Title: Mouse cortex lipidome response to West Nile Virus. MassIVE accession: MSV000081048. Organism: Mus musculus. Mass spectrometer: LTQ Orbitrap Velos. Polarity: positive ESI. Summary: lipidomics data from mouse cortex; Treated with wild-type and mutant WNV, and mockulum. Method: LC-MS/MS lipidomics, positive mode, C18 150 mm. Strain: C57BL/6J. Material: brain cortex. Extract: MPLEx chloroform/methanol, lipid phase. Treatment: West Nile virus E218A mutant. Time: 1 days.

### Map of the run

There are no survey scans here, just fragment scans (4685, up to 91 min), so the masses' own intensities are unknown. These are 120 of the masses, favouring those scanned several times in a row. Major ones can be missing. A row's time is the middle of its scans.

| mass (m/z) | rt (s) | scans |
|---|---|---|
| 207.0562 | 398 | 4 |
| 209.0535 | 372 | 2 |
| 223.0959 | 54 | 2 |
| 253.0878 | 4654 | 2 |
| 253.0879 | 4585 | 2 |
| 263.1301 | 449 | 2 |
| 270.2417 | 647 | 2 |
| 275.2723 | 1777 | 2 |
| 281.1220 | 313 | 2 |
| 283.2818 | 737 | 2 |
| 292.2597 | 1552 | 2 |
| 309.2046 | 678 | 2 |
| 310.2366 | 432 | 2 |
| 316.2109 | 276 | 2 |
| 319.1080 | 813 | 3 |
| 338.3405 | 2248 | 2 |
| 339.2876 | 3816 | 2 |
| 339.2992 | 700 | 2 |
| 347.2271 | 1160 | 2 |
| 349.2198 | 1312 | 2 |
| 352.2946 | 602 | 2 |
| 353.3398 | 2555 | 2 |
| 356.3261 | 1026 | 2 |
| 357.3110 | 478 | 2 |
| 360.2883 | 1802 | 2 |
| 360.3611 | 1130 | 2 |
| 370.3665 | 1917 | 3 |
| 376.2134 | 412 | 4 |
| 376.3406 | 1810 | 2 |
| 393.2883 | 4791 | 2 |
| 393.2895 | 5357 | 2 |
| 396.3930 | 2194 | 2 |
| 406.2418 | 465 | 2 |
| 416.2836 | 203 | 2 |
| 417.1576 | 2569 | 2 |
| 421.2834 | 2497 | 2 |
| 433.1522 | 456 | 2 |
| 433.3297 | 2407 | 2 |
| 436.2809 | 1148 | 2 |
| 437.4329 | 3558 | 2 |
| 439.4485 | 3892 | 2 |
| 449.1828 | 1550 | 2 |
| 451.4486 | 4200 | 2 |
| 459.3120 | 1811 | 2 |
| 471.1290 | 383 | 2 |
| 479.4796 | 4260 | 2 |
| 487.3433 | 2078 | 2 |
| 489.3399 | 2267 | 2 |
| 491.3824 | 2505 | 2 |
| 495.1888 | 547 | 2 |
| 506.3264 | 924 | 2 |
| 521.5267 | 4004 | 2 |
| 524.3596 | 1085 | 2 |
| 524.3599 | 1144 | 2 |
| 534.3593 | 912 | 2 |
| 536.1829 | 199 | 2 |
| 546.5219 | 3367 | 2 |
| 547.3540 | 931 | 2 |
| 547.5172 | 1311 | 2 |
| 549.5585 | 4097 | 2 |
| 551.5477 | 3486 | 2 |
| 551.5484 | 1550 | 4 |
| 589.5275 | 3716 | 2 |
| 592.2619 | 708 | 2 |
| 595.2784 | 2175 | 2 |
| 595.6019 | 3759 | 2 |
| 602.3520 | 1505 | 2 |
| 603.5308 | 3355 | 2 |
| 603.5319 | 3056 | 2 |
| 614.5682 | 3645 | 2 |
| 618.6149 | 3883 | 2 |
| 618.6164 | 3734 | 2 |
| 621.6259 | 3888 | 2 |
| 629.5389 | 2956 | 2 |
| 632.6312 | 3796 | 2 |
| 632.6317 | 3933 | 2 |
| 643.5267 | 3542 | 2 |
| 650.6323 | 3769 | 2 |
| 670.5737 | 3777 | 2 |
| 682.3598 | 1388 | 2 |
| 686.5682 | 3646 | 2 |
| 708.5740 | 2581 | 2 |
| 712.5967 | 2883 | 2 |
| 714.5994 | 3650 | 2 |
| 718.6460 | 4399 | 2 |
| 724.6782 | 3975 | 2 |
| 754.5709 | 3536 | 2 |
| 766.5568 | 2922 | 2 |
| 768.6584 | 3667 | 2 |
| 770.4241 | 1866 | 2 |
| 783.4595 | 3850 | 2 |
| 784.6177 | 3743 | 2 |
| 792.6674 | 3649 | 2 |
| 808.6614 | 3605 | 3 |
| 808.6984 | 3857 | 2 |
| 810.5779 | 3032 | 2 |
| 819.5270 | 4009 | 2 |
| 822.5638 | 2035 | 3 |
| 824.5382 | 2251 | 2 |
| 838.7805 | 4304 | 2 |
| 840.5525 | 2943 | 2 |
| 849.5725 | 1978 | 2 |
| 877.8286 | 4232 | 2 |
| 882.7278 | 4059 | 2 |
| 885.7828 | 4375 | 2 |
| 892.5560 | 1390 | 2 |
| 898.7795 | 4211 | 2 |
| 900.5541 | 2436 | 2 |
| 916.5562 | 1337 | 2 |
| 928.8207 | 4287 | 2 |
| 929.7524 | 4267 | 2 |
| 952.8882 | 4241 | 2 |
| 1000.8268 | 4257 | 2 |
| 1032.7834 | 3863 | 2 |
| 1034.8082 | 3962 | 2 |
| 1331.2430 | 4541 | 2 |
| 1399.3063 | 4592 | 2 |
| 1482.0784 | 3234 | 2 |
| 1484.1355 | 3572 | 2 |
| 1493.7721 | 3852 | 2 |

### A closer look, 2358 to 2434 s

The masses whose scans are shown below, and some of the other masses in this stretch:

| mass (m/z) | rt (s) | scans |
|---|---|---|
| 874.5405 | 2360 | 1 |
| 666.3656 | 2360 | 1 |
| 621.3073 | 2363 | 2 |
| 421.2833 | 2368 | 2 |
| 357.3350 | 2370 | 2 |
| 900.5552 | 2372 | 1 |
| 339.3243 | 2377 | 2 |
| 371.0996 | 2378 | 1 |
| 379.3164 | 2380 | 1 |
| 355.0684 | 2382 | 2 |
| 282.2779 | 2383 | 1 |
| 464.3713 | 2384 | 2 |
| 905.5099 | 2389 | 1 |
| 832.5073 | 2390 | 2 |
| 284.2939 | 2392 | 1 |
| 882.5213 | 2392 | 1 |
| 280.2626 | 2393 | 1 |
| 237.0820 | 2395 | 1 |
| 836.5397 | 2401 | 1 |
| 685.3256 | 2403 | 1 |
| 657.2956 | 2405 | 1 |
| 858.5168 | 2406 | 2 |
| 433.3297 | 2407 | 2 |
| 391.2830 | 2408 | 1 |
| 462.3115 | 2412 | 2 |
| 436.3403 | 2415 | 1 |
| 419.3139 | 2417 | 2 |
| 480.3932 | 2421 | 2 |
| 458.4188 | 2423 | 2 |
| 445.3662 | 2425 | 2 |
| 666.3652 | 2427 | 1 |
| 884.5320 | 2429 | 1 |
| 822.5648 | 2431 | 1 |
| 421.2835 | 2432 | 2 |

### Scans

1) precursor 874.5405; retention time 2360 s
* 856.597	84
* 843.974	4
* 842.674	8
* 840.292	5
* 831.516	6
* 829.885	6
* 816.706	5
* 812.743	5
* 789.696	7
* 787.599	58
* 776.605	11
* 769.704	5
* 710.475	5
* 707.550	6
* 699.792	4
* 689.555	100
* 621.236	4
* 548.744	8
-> The ion is C45H81NO13P+. Another ion of the same compound would help confirm this. Some main peaks are unassigned, so the spectrum may be mixed.

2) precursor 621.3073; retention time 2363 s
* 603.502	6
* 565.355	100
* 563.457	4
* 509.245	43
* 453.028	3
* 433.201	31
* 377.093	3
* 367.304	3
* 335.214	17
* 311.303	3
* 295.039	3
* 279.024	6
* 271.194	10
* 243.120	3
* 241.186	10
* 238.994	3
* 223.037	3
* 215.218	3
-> The ion is C33H51O7P2+. A better scan would help confirm this.

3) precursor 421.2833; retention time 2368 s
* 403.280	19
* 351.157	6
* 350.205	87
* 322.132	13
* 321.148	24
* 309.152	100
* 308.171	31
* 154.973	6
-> The ion is C27H37N2O2+. A better scan would help confirm this.

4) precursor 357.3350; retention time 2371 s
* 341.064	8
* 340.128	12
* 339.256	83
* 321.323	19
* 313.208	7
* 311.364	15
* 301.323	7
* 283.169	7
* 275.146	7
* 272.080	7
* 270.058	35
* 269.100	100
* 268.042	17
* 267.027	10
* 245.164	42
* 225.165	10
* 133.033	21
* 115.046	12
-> Best ion formula, uncertain: C22H45O3+. Another ion of the same compound would help confirm this. Some main peaks are unassigned, so the spectrum may be mixed.

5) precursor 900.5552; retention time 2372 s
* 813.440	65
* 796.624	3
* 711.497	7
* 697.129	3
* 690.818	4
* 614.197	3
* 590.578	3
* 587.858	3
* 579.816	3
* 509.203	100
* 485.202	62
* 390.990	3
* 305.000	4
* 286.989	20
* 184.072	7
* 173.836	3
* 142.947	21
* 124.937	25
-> The ion is C47H83NO13P+. Another ion of the same compound would help confirm this.

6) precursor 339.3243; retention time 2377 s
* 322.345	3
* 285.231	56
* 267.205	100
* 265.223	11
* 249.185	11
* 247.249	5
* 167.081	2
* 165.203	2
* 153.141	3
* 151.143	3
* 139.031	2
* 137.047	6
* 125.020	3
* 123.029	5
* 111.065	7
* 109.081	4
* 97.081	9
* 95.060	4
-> The ion is C22H43O2+. A better scan would help confirm this. Some main peaks are unassigned, so the spectrum may be mixed.

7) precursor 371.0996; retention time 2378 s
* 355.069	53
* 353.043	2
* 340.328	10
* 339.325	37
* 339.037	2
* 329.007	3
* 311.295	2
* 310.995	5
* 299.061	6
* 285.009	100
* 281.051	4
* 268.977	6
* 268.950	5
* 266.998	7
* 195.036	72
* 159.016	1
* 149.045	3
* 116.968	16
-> Likely siloxane background ion. A better scan would help confirm this. Estimated probability 0.93.

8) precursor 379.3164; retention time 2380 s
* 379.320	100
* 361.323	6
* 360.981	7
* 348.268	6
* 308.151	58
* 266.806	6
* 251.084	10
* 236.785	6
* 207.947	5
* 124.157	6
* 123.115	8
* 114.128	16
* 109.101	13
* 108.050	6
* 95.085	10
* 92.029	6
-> Small ions: 114.128 C7H16N+, 109.101 C8H13+, 95.085 C7H11+. Formula: undetermined. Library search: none.

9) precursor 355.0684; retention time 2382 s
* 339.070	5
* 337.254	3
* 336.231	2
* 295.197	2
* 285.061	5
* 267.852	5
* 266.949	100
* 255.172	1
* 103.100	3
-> Likely siloxane background ion. A better scan would help confirm this. Estimated probability 0.93.

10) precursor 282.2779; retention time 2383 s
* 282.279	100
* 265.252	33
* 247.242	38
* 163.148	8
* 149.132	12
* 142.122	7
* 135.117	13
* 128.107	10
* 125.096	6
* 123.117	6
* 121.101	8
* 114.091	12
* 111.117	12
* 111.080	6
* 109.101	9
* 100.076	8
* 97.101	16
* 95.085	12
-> Tentatively the lipid FA 18:1 amide (C18H35NO, [M+H]+). Estimated probability 0.53.
Peak assignments: 95.085 C7H11+; 97.101 C7H13+; 100.076 C5H10NO+; 109.101 C8H13+; 111.080 C7H11O+; 111.117 C8H15+; 114.091 C6H12NO+; 121.101 C9H13+; 123.117 C9H15+; 125.096 C8H13O+; 128.107 C7H14NO+; 135.117 C10H15+; 142.122 C8H16NO+; 149.132 C11H17+; 247.242 C18H31+ (loss of H2O + NH3); 265.252 C18H33O+ (loss of NH3); 282.279 C18H36NO+ (precursor)

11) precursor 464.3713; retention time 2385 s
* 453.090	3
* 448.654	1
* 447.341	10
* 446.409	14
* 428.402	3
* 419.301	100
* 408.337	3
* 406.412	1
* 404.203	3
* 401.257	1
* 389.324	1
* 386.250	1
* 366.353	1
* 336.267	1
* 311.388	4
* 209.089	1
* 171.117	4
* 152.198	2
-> Best ion formula, uncertain: C28H50NO4+.

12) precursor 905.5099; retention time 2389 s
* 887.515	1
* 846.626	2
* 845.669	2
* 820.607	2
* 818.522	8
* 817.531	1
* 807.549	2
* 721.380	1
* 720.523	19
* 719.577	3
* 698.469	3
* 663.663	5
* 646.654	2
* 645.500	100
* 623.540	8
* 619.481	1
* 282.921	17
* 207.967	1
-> Likely formula C47H79O13P ([M+Na]+, ion C47H79NaO13P+). Estimated probability 0.91. Class: Glycerophospholipids. A better scan would help confirm this.
Peak assignments: 623.540 C42H71O3+

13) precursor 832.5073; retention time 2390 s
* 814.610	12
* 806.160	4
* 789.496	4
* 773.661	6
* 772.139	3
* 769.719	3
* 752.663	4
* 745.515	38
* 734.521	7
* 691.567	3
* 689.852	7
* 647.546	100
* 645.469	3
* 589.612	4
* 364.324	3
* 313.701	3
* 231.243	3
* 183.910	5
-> The ion is C46H75NO10P+. A better scan would help confirm this.

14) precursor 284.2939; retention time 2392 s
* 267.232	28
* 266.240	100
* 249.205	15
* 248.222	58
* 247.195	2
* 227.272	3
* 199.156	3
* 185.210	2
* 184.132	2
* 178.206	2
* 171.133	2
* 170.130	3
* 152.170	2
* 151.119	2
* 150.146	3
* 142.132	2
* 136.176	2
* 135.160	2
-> Best ion formula, uncertain: C18H38NO+. A better scan would help confirm this. Some main peaks are unassigned, so the spectrum may be mixed.

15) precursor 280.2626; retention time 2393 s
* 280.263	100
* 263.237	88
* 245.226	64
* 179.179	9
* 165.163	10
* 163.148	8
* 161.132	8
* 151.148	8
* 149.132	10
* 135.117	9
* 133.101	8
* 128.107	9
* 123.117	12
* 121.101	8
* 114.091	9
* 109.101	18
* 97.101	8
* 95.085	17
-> Likely the lipid FA 18:2 amide (C18H33NO, [M+H]+). Estimated probability 0.73.
Peak assignments: 95.085 C7H11+; 97.101 C7H13+; 109.101 C8H13+; 114.091 C6H12NO+; 121.101 C9H13+; 123.117 C9H15+; 128.107 C7H14NO+; 133.101 C10H13+; 135.117 C10H15+; 149.132 C11H17+; 151.148 C11H19+; 163.148 C12H19+; 165.163 C12H21+; 179.179 C13H23+; 245.226 C18H29+ (loss of H2O + NH3); 263.237 C18H31O+ (loss of NH3); 280.263 C18H34NO+ (precursor)

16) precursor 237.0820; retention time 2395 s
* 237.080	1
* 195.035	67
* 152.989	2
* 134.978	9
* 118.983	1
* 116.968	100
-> Likely inorganic or metal-containing ion. Estimated probability 0.93.

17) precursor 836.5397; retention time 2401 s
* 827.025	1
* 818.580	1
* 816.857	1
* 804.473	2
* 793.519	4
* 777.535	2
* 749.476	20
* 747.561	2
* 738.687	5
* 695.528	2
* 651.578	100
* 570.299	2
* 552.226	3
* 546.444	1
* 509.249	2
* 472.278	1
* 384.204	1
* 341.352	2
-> Best ion formula, uncertain: C46H79NO10P+. A better scan would help confirm this.

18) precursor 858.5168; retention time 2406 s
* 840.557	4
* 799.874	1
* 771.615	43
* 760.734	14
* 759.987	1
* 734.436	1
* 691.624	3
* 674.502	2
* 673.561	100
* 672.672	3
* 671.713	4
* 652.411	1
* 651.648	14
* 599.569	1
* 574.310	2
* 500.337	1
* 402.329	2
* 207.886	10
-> The ion is C46H78NNaO10P+. A better scan would help confirm this.

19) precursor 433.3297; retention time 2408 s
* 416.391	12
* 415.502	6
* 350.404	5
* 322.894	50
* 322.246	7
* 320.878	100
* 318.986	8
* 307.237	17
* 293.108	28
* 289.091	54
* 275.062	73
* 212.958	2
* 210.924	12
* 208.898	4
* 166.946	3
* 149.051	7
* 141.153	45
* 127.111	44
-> Best ion formula, uncertain: C27H45O4+. Some main peaks are unassigned, so the spectrum may be mixed.

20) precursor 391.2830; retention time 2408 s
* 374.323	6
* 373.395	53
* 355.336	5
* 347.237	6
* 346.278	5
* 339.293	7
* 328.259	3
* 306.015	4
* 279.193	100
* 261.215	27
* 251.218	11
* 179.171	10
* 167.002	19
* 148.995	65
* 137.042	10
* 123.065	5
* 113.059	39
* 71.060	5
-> The ion is C24H39O4+. A better scan would help confirm this.

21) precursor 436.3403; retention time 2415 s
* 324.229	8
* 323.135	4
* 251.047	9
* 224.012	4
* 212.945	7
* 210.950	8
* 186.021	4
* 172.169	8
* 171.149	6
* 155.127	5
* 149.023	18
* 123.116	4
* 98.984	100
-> Best ion formula, uncertain: C26H46NO4+. Another ion of the same compound would help confirm this. Some main peaks are unassigned, so the spectrum may be mixed.

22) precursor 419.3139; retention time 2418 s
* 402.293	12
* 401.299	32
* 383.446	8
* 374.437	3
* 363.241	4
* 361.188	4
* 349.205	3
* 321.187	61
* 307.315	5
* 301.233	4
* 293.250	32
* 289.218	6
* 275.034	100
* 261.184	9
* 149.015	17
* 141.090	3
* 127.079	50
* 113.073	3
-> Best ion formula, uncertain: C26H43O4+.

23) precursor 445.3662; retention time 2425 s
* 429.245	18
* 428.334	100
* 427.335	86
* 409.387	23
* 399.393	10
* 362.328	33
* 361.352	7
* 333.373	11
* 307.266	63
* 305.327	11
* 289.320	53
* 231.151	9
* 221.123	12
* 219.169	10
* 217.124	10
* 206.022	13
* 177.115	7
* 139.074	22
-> Best ion formula, uncertain: C29H49O3+. A better scan would help confirm this.

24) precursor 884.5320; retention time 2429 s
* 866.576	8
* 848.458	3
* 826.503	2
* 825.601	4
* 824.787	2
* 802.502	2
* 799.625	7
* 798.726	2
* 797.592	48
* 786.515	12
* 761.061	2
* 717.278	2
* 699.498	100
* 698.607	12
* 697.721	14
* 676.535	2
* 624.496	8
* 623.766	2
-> Best ion formula, uncertain: C46H78NO15+. A better scan would help confirm this.

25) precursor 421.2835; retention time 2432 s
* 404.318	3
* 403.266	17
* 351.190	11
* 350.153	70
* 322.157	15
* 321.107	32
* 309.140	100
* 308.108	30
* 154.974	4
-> The ion is C27H37N2O2+. A better scan would help confirm this.

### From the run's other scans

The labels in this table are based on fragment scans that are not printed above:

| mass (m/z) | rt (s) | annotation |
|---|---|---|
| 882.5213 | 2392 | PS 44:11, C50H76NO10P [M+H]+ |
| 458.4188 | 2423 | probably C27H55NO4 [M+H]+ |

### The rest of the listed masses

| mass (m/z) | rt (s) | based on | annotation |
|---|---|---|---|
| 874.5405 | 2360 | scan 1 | probably C45H81NO13P+ (the spectrum may be mixed) |
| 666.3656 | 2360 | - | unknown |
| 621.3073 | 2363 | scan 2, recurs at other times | probably C33H51O7P2+ (perhaps background, or a peak's tail) |
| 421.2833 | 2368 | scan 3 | probably C27H37N2O2+ |
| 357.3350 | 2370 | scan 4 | tentatively C22H45O3+ (the spectrum may be mixed) |
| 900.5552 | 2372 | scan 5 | probably C47H83NO13P+ |
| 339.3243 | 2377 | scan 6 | probably C22H43O2+ (the spectrum may be mixed) |
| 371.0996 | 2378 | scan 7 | probably a siloxane background ion |
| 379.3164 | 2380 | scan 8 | unknown |
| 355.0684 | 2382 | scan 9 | probably a siloxane background ion |
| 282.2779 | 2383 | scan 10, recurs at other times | tentatively FA 18:1 amide, C18H35NO [M+H]+, usually a lab contaminant (perhaps background, or a peak's tail) |
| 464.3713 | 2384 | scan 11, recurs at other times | tentatively C28H50NO4+ (perhaps background, or a peak's tail) |
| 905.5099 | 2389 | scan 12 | probably C47H79O13P [M+Na]+ |
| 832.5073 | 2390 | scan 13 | probably C46H75NO10P+ |
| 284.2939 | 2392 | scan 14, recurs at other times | tentatively C18H38NO+ (the spectrum may be mixed) (perhaps background, or a peak's tail) |
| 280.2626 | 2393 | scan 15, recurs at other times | likely FA 18:2 amide, C18H33NO [M+H]+ (perhaps background, or a peak's tail) |
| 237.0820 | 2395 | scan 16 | probably an inorganic or metal-containing ion |
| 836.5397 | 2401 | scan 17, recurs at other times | tentatively C46H79NO10P+ (perhaps background, or a peak's tail) |
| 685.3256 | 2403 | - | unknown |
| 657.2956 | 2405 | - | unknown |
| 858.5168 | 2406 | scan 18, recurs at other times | probably C46H78NNaO10P+ (perhaps background, or a peak's tail) |
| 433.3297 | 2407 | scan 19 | tentatively C27H45O4+ (the spectrum may be mixed) |
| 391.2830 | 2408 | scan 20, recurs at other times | probably C24H39O4+ (perhaps background, or a peak's tail) |
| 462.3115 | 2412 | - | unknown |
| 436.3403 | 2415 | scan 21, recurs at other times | tentatively C26H46NO4+ (the spectrum may be mixed) (perhaps background, or a peak's tail) |
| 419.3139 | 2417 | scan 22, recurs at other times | tentatively C26H43O4+ (perhaps background, or a peak's tail) |
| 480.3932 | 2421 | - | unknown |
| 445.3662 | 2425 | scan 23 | tentatively C29H49O3+ |
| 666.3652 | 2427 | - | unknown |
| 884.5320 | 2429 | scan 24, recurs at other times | tentatively C46H78NO15+ (perhaps background, or a peak's tail) |
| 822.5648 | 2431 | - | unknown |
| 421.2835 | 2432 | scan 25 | probably C27H37N2O2+ |